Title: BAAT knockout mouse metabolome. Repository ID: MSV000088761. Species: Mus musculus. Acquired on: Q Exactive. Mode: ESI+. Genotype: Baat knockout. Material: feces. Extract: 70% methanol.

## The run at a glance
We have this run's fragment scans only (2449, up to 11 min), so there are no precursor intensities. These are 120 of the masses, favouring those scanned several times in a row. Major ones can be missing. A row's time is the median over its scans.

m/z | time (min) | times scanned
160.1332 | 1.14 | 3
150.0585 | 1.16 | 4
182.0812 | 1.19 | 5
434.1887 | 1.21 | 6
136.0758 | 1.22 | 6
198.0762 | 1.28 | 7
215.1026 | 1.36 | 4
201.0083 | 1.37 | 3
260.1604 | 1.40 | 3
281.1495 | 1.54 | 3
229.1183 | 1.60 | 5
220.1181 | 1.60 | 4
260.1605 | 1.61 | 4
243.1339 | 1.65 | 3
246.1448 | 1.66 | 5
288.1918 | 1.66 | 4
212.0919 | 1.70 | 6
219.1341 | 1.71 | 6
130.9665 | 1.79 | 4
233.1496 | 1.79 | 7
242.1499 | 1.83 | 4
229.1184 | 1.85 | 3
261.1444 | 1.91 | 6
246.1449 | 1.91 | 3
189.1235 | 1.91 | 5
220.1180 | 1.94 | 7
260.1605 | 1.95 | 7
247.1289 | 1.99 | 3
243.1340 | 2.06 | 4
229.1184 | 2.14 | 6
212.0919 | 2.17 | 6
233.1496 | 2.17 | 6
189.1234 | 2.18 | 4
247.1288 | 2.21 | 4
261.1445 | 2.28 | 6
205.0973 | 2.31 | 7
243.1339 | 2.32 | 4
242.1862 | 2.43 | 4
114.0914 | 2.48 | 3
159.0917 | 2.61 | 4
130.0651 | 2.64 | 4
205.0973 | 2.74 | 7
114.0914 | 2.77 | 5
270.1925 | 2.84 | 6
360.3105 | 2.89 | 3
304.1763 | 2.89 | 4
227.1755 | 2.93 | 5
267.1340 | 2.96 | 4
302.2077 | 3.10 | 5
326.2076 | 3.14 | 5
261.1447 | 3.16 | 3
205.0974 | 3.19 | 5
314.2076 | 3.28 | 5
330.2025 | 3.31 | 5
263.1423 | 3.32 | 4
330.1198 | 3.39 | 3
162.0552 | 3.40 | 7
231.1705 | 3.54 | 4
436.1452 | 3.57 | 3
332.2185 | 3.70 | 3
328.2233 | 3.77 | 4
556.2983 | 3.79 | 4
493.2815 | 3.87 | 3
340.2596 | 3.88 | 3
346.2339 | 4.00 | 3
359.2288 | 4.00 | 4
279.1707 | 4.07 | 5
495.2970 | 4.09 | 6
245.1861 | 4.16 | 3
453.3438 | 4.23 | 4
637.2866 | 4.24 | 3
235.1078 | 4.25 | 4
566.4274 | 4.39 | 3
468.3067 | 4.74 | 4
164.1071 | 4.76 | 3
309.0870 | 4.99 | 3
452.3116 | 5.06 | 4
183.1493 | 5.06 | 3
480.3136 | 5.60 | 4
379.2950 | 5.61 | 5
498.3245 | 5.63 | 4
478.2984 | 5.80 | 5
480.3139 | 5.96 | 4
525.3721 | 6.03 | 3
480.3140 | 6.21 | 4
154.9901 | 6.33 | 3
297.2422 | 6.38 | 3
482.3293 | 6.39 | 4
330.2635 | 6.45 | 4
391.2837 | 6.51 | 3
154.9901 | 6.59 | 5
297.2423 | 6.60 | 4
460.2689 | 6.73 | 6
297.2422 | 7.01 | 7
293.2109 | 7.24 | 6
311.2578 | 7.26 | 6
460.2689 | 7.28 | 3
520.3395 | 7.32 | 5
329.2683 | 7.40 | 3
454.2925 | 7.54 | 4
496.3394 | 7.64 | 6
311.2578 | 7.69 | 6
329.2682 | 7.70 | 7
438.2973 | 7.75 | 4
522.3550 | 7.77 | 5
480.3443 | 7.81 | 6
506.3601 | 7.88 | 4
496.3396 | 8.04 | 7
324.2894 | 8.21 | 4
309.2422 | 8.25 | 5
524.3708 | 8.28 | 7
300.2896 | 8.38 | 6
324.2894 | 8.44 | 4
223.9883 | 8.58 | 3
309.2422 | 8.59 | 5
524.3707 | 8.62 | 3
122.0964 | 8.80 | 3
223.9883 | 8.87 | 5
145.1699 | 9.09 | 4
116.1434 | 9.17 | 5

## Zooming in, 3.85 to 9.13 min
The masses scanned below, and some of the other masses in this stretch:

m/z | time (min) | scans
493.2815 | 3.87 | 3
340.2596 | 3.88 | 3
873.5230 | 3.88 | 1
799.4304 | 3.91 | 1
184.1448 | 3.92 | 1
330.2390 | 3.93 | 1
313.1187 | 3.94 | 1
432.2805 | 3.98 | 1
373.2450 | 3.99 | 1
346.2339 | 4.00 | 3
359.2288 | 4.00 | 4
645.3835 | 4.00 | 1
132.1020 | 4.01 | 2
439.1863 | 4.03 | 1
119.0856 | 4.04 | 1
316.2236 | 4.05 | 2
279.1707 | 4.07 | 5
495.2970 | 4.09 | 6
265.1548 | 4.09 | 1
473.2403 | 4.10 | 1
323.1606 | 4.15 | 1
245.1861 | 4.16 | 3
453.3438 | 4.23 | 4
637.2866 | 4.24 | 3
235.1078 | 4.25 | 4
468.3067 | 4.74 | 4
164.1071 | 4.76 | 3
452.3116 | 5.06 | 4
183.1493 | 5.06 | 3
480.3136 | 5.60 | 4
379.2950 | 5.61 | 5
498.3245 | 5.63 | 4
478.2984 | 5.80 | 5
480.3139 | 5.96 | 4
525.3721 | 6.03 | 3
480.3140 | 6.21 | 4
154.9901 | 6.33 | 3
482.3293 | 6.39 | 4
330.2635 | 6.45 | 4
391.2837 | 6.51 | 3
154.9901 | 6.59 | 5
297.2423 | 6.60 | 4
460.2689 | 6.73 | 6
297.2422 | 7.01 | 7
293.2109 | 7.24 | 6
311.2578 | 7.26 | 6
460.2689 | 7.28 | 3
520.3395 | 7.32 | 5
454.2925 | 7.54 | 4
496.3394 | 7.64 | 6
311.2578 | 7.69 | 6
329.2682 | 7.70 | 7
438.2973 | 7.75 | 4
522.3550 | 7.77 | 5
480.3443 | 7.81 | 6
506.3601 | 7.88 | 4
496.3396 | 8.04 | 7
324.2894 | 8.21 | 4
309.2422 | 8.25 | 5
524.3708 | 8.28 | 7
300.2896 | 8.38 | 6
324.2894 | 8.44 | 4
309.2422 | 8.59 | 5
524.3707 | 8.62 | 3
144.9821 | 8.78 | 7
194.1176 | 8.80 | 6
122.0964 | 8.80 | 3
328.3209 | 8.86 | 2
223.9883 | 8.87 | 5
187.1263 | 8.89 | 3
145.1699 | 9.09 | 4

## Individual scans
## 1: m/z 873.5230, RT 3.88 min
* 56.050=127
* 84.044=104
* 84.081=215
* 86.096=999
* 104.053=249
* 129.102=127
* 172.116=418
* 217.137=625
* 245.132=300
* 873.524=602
Tentative composition C39H73N10O10S+.
Peak formulas, by exact mass: 56.050 = C3H6N+ | 84.044 = C4H6NO+ | 84.081 = C5H10N+ | 86.096 = C5H12N+ | 104.053 = C4H10NS+ | 129.102 = C6H13N2O+ | 172.116 = C9H18NS+ | 217.137 = C10H21N2OS+ | 873.524 = C39H73N10O10S+ (precursor)

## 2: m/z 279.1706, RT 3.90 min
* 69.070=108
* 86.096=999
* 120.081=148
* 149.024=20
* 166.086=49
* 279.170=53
Tentatively H-Leu-Phe-OH, CC(C)CC(N)C(=O)NC(Cc1ccccc1)C(=O)O or a related isomer (C15H22N2O3, [M+H]+). Likely class: Carboxylic acids and derivatives.
Peak formulas, by exact mass: 69.070 = C5H9+ | 86.096 = C5H12N+ | 120.081 = C8H10N+ | 166.086 = C9H12NO2+ | 279.170 = C15H23N2O3+ (precursor)

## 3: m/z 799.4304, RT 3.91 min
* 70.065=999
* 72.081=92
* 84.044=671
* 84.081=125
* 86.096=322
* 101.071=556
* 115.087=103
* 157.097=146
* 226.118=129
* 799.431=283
C34H59N10O12+; most likely C34H58N10O12 as [M+H]+. No structure assigned.
Peak formulas, by exact mass: 70.065 = C4H8N+ | 72.081 = C4H10N+ | 84.044 = C4H6NO+ | 84.081 = C5H10N+ | 86.096 = C5H12N+ | 101.071 = C4H9N2O+ | 115.087 = C5H11N2O+ | 157.097 = C7H13N2O2+ | 226.118 = C10H16N3O3+ | 799.431 = C34H59N10O12+ (precursor)

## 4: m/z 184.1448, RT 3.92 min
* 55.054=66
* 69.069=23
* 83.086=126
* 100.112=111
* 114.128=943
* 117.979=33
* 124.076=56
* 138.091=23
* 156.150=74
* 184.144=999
C9H18N3O+; most likely C9H17N3O as [M+H]+. No structure assigned. Likely class: Carboxylic acids and derivatives.
Candidates for C9H17N3O [M+H]+, with the chance of each: CCCCCC1C(=O)N=C(N)N1C (in silico), p=0.16 | something else, p=0.84
Peak formulas, by exact mass: 55.054 = C4H7+ | 83.086 = C6H11+ | 100.112 = C6H14N+ (C3H4N2O lost) | 114.128 = C7H16N+ (C2H2N2O lost) | 124.076 = C7H10NO+ (C2H8N2 lost) | 156.150 = C8H18N3+ (CO lost) | 184.144 = C9H18N3O+ (precursor)

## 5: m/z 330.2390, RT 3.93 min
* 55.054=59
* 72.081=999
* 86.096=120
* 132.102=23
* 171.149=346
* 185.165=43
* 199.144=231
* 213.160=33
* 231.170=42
C16H32N3O4+; most likely C16H31N3O4 as [M+H]+. No structure assigned.
Candidates for C16H31N3O4 [M+H]+, with the chance of each: Val-Val-Leu, CC(C)CC(NC(=O)C(NC(=O)C(N)C(C)C)C(C)C)C(=O)O, p=0.29 | Val-Val-Ile, CCC(C)C(NC(=O)C(NC(=O)C(N)C(C)C)C(C)C)C(=O)O, p=0.18 | something else, p=0.53
Peak formulas, by exact mass: 55.054 = C4H7+ | 72.081 = C4H10N+ | 86.096 = C5H12N+ | 171.149 = C9H19N2O+ | 185.165 = C10H21N2O+ | 199.144 = C10H19N2O2+ | 231.170 = C11H23N2O3+ (C5H9NO lost)

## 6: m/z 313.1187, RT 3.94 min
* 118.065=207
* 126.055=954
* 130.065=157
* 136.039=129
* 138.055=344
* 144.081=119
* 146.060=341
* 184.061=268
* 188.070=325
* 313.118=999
[M+H]+ of C17H16N2O4; best candidate, uncertain: Calipyridone C, Cc1cc(O)cc(=O)n1C(Cc1c[nH]c2ccccc12)C(=O)O.
Candidates for C17H16N2O4 [M+H]+, with the chance of each: Calipyridone C, Cc1cc(O)cc(=O)n1C(Cc1c[nH]c2ccccc12)C(=O)O, p=0.53 | something else, p=0.47
Peak formulas, by exact mass: 118.065 = C8H8N+ | 126.055 = C6H8NO2+ | 130.065 = C9H8N+ | 136.039 = C7H6NO2+ | 138.055 = C7H8NO2+ | 144.081 = C10H10N+ | 146.060 = C9H8NO+ | 184.061 = C8H10NO4+ | 188.070 = C11H10NO2+ | 313.118 = C17H17N2O4+ (precursor)

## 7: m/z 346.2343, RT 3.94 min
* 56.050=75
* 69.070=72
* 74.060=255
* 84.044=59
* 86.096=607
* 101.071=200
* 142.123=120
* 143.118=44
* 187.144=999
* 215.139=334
C16H32N3O5+; most likely C16H31N3O5 as [M+H]+. No structure assigned. Likely class: Polypeptides.
Candidates for C16H31N3O5 [M+H]+, with the chance of each: Thr-Ile-Ile, CCC(C)C(NC(=O)C(NC(=O)C(N)C(C)O)C(C)CC)C(=O)O, p=0.13 | Thr-Ile-Leu, CCC(C)C(NC(=O)C(N)C(C)O)C(=O)NC(CC(C)C)C(=O)O, p=0.07 | Thr-Leu-Ile, CCC(C)C(NC(=O)C(CC(C)C)NC(=O)C(N)C(C)O)C(=O)O, p=0.05 | something else, p=0.75
Peak formulas, by exact mass: 56.050 = C3H6N+ | 69.070 = C5H9+ | 74.060 = C3H8NO+ | 84.044 = C4H6NO+ | 86.096 = C5H12N+ | 101.071 = C4H9N2O+ | 142.123 = C8H16NO+ | 143.118 = C7H15N2O+ | 187.144 = C9H19N2O2+ | 215.139 = C10H19N2O3+

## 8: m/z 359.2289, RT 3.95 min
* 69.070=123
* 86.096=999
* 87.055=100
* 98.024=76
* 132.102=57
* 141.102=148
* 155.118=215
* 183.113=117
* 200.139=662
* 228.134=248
C16H31N4O5+; most likely C16H30N4O5 as [M+H]+. No structure assigned. Likely class: Polypeptides.
Candidates for C16H30N4O5 [M+H]+, with the chance of each: Asn-Ile-Ile, CCC(C)C(NC(=O)C(NC(=O)C(N)CC(N)=O)C(C)CC)C(=O)O, p=0.10 | Asn-Ile-Leu, CCC(C)C(NC(=O)C(N)CC(N)=O)C(=O)NC(CC(C)C)C(=O)O, p=0.04 | Asn-Leu-Ile, CCC(C)C(NC(=O)C(CC(C)C)NC(=O)C(N)CC(N)=O)C(=O)O, p=0.04 | something else, p=0.82
Peak formulas, by exact mass: 69.070 = C5H9+ | 86.096 = C5H12N+ | 87.055 = C3H7N2O+ | 98.024 = C4H4NO2+ | 132.102 = C6H14NO2+ | 141.102 = C7H13N2O+ | 155.118 = C8H15N2O+ | 183.113 = C9H15N2O2+ | 200.139 = C9H18N3O2+ | 228.134 = C10H18N3O3+

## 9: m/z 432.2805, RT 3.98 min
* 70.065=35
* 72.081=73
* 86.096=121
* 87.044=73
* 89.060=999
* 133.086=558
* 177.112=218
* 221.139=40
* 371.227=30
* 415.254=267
Likely Nonaethylene glycol, OCCOCCOCCOCCOCCOCCOCCOCCOCCO (C18H38O10, [M+NH4]+). Likely class: Organooxygen compounds.
Candidates for C18H38O10 [M+NH4]+, with the chance of each: Nonaethylene glycol, OCCOCCOCCOCCOCCOCCOCCOCCOCCO, p=0.87 | something else, p=0.13
Peak formulas, by exact mass: 87.044 = C4H7O2+ | 89.060 = C4H9O2+ | 133.086 = C6H13O3+ | 177.112 = C8H17O4+ | 221.139 = C10H21O5+ | 415.254 = C18H39O10+ (NH3 lost)

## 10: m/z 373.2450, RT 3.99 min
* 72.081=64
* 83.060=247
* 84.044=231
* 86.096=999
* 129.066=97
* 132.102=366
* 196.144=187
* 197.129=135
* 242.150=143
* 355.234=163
C17H33N4O5+; most likely C17H32N4O5 as [M+H]+. No structure assigned.
Candidates for C17H32N4O5 [M+H]+, with the chance of each: Gln-Ile-Leu, CCC(C)C(NC(=O)C(N)CCC(N)=O)C(=O)NC(CC(C)C)C(=O)O, p=0.08 | Gln-Leu-Ile, CCC(C)C(NC(=O)C(CC(C)C)NC(=O)C(N)CCC(N)=O)C(=O)O, p=0.05 | Gln-Leu-Leu, CC(C)CC(NC(=O)C(CC(C)C)NC(=O)C(N)CCC(N)=O)C(=O)O, p=0.05 | something else, p=0.82
Peak formulas, by exact mass: 72.081 = C4H10N+ | 83.060 = C4H7N2+ | 84.044 = C4H6NO+ | 86.096 = C5H12N+ | 129.066 = C5H9N2O2+ | 132.102 = C6H14NO2+ | 196.144 = C10H18N3O+ | 197.129 = C10H17N2O2+ | 242.150 = C11H20N3O3+ | 355.234 = C17H31N4O4+ (H2O lost)

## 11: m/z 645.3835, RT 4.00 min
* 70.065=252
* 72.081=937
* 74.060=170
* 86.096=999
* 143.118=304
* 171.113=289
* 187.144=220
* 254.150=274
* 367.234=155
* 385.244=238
C29H53N6O10+; most likely C29H52N6O10 as [M+H]+. No structure assigned.
Peak formulas, by exact mass: 70.065 = C4H8N+ | 72.081 = C4H10N+ | 74.060 = C3H8NO+ | 86.096 = C5H12N+ | 143.118 = C7H15N2O+ | 171.113 = C8H15N2O2+ | 187.144 = C9H19N2O2+ | 254.150 = C12H20N3O3+ | 367.234 = C18H31N4O4+

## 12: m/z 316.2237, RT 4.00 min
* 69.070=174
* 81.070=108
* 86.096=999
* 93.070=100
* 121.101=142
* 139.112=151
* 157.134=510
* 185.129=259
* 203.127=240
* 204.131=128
C15H30N3O4+; most likely C15H29N3O4 as [M+H]+. No structure assigned.
Peak formulas, by exact mass: 69.070 = C5H9+ | 81.070 = C6H9+ | 86.096 = C5H12N+ | 93.070 = C7H9+ | 121.101 = C9H13+ | 139.112 = C9H15O+ | 157.134 = C8H17N2O+ | 185.129 = C9H17N2O2+ | 203.127 = C10H19O4+

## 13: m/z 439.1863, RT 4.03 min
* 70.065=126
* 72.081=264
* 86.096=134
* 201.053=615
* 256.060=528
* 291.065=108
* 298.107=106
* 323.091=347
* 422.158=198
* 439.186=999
C24H27N2O6+; most likely C24H26N2O6 as [M+H]+. No structure assigned.
Peak formulas, by exact mass: 70.065 = C4H8N+ | 72.081 = C4H10N+ | 86.096 = C5H12N+ | 256.060 = C14H10NO4+ | 291.065 = C18H11O4+ | 298.107 = C17H16NO4+ | 323.091 = C19H15O5+ | 422.158 = C24H24NO6+ (NH3 lost) | 439.186 = C24H27N2O6+ (precursor)

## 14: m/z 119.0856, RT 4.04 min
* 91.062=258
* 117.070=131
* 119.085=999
Composition C9H11+; not identified further. A better scan would help confirm this.

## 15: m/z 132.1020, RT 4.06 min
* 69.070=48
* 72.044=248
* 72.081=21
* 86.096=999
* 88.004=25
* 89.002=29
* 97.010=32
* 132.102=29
Tentatively Leucine, CC(C)CC(N)C(=O)O or a related isomer (C6H13NO2, [M+H]+). Likely class: Carboxylic acids and derivatives.
Peak formulas, by exact mass: 69.070 = C5H9+ (CH5NO2 lost) | 72.044 = C3H6NO+ (C3H8O lost) | 86.096 = C5H12N+ (CH2O2 lost) | 132.102 = C6H14NO2+ (precursor)

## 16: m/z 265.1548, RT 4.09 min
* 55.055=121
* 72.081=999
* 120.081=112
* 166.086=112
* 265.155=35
Likely Valylphenylalanine, CC(C)C(N)C(=O)NC(Cc1ccccc1)C(=O)O or a close isomer (C14H20N2O3, [M+H]+). Likely class: Carboxylic acids and derivatives.
Peak formulas, by exact mass: 55.055 = C4H7+ | 72.081 = C4H10N+ | 120.081 = C8H10N+ | 166.086 = C9H12NO2+ (C5H9NO lost) | 265.155 = C14H21N2O3+ (precursor)

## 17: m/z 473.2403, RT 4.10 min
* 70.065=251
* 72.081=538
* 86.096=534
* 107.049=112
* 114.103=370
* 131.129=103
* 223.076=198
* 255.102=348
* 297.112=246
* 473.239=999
C24H33N4O6+; most likely C24H32N4O6 as [M+H]+. No structure assigned. A better scan would help confirm this.
Peak formulas, by exact mass: 70.065 = C4H8N+ | 72.081 = C4H10N+ | 86.096 = C5H12N+ | 107.049 = C7H7O+ | 114.103 = C5H12N3+ | 131.129 = C5H15N4+ | 223.076 = C15H11O2+ | 255.102 = C16H15O3+ | 297.112 = C18H17O4+ | 473.239 = C24H33N4O6+ (precursor)

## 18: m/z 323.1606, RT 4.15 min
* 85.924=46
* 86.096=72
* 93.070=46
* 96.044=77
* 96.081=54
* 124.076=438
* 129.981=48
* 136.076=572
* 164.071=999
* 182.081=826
Tentative composition C16H23N2O5+.
Peak formulas, by exact mass: 86.096 = C5H12N+ | 93.070 = C7H9+ | 96.044 = C5H6NO+ | 96.081 = C6H10N+ | 124.076 = C7H10NO+ | 136.076 = C8H10NO+ | 164.071 = C9H10NO2+ | 182.081 = C9H12NO3+

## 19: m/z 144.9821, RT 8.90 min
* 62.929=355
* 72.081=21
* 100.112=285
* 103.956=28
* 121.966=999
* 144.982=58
Reads as inorganic or metal-containing ion.

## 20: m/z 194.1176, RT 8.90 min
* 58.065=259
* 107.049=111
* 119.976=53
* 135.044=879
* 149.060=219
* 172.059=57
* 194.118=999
[M]+ of C11H16NO2; best candidate, uncertain: (4-carboxyphenyl)methyl-trimethylazanium, C[N+](C)(C)Cc1ccc(C(=O)O)cc1.
Candidates for C11H16NO2 [M]+, with the chance of each: (4-carboxyphenyl)methyl-trimethylazanium, C[N+](C)(C)Cc1ccc(C(=O)O)cc1, p=0.56 | (3-carboxyphenyl)methyl-trimethylazanium, C[N+](C)(C)Cc1cccc(C(=O)O)c1, p=0.06 | something else, p=0.38
Peak formulas, by exact mass: 58.065 = C3H8N+ | 107.049 = C7H7O+ (C4H9NO lost) | 135.044 = C8H7O2+ (C3H9N lost) | 149.060 = C9H9O2+ (C2H7N lost) | 194.118 = C11H16NO2+ (precursor)

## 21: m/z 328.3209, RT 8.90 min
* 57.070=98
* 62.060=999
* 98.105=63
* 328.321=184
Tentatively NAE 18:0, CCCCCCCCCCCCCCCCCC(=O)NCCO or a related isomer (C20H41NO2, [M+H]+). Likely class: Organonitrogen compounds.
Peak formulas, by exact mass: 57.070 = C4H9+ | 62.060 = C2H8NO+ | 328.321 = C20H42NO2+ (precursor)

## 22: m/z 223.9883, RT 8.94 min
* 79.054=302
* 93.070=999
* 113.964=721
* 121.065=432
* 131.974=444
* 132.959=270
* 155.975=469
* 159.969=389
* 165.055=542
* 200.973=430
Reads as inorganic or metal-containing ion.

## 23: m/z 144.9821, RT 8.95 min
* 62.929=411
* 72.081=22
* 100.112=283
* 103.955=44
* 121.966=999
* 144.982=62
Reads as inorganic or metal-containing ion.

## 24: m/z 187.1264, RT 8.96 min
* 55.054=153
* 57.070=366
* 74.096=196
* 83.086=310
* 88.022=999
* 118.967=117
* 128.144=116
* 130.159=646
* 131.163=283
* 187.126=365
[M+H]+ of C9H18N2S; best candidate, uncertain: 3-cyclohexyl-1,1-dimethylthiourea, CN(C)C(=S)NC1CCCCC1. A better scan would help confirm this.
Candidates for C9H18N2S [M+H]+, with the chance of each: 3-cyclohexyl-1,1-dimethylthiourea, CN(C)C(=S)NC1CCCCC1, p=0.69 | something else, p=0.31
Peak formulas, by exact mass: 55.054 = C4H7+ | 57.070 = C4H9+ | 74.096 = C4H12N+ | 83.086 = C6H11+ | 88.022 = C3H6NS+ (C6H13N lost) | 128.144 = C8H18N+ (CHNS lost) | 187.126 = C9H19N2S+ (precursor)

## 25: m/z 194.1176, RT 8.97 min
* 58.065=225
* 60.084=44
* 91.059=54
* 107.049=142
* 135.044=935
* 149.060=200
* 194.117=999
[M]+ of C11H16NO2; best candidate, uncertain: (4-carboxyphenyl)methyl-trimethylazanium, C[N+](C)(C)Cc1ccc(C(=O)O)cc1.
Candidates for C11H16NO2 [M]+, with the chance of each: (4-carboxyphenyl)methyl-trimethylazanium, C[N+](C)(C)Cc1ccc(C(=O)O)cc1, p=0.56 | (3-carboxyphenyl)methyl-trimethylazanium, C[N+](C)(C)Cc1cccc(C(=O)O)c1, p=0.06 | something else, p=0.38
Peak formulas, by exact mass: 58.065 = C3H8N+ | 107.049 = C7H7O+ (C4H9NO lost) | 135.044 = C8H7O2+ (C3H9N lost) | 149.060 = C9H9O2+ (C2H7N lost) | 194.117 = C11H16NO2+ (precursor)

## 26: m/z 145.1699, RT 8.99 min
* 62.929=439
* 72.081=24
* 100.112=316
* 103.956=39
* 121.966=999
C8H21N2+; most likely C8H20N2 as [M+H]+. No structure assigned. Some main peaks are unassigned, so the spectrum may be mixed.

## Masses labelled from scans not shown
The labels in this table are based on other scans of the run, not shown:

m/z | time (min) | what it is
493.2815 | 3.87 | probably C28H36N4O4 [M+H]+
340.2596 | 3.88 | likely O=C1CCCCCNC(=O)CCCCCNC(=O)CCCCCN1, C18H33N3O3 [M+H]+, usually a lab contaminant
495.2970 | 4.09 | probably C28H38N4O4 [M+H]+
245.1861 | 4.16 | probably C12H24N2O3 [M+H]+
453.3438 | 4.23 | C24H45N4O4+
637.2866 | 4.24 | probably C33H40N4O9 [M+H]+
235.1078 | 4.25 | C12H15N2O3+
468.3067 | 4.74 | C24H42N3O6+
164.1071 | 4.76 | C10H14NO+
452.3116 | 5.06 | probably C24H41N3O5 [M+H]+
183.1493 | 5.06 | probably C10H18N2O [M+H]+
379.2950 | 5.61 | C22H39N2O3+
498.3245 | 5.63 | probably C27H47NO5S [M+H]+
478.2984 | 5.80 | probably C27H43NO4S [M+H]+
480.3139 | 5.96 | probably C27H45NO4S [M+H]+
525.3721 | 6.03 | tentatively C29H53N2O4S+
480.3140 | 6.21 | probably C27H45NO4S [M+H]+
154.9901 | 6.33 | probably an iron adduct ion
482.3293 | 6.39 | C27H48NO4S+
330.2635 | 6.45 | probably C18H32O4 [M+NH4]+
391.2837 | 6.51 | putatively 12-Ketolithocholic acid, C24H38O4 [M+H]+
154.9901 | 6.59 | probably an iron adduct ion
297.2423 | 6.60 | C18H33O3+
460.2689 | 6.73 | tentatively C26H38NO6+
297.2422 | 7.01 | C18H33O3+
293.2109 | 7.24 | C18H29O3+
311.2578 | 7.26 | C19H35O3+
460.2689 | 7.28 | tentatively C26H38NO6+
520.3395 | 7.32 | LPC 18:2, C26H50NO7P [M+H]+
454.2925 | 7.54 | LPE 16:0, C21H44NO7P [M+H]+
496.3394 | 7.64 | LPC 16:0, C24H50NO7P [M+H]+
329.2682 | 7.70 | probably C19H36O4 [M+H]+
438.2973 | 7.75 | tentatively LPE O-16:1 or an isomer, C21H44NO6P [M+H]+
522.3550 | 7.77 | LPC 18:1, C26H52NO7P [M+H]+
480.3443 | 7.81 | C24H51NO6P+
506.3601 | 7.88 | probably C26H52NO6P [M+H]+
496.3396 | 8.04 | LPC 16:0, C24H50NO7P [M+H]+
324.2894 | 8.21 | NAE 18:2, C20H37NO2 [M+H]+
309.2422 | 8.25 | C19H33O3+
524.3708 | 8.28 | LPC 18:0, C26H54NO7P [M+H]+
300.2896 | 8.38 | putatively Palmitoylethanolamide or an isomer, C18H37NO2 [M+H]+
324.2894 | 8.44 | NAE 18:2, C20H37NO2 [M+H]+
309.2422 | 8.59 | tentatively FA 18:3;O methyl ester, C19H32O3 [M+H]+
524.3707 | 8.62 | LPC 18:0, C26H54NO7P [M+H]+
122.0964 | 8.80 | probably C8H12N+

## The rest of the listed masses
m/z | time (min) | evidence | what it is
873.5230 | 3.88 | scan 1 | tentatively C39H73N10O10S+
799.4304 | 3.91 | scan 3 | probably C34H58N10O12 [M+H]+
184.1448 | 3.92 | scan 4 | probably C9H17N3O [M+H]+
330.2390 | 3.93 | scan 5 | probably C16H31N3O4 [M+H]+
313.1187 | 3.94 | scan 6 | tentatively Calipyridone C, C17H16N2O4 [M+H]+
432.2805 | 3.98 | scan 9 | likely Nonaethylene glycol, C18H38O10 [M+NH4]+, usually a lab contaminant
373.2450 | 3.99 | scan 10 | probably C17H32N4O5 [M+H]+
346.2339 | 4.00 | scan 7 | probably C16H31N3O5 [M+H]+
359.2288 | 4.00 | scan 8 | probably C16H30N4O5 [M+H]+
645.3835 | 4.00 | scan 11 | probably C29H52N6O10 [M+H]+
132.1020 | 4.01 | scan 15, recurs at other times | tentatively Leucine or an isomer, C6H13NO2 [M+H]+ (perhaps background, or a peak's tail)
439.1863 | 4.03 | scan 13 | probably C24H26N2O6 [M+H]+
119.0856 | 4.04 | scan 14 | probably C9H11+
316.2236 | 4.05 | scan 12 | probably C15H29N3O4 [M+H]+
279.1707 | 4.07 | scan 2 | tentatively H-Leu-Phe-OH or an isomer, C15H22N2O3 [M+H]+
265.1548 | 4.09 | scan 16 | likely Valylphenylalanine or an isomer, C14H20N2O3 [M+H]+
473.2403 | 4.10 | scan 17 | probably C24H32N4O6 [M+H]+
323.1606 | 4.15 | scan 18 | tentatively C16H23N2O5+
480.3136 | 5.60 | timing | probably [M+H-H2O]+ of the molecule that gives 498.3245 (C27H47NO5S)
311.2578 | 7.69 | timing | probably [M+H-H2O]+ of the molecule that gives 329.2682 (C19H36O4)
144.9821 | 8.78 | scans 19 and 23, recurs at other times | probably an inorganic or metal-containing ion (perhaps background, or a peak's tail)
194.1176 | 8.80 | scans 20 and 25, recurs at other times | tentatively (4-carboxyphenyl)methyl-trimethylazanium, C11H16NO2 [M]+, usually a lab contaminant (perhaps background, or a peak's tail)
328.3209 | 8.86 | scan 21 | tentatively NAE 18:0 or an isomer, C20H41NO2 [M+H]+
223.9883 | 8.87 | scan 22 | probably an inorganic or metal-containing ion
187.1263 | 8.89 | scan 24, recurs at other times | tentatively 3-cyclohexyl-1,1-dimethylthiourea, C9H18N2S [M+H]+ (perhaps background, or a peak's tail)
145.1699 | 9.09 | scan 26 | probably C8H20N2 [M+H]+ (the spectrum may be mixed)

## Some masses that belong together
- At 5.63 min, 2 masses probably come from one molecule, C27H47NO5S: 498.3245 [M+H]+ and 480.3136 [M+H-H2O]+.
- At 7.70 min, 2 masses probably come from one molecule, C19H36O4: 329.2682 [M+H]+ and 311.2578 [M+H-H2O]+.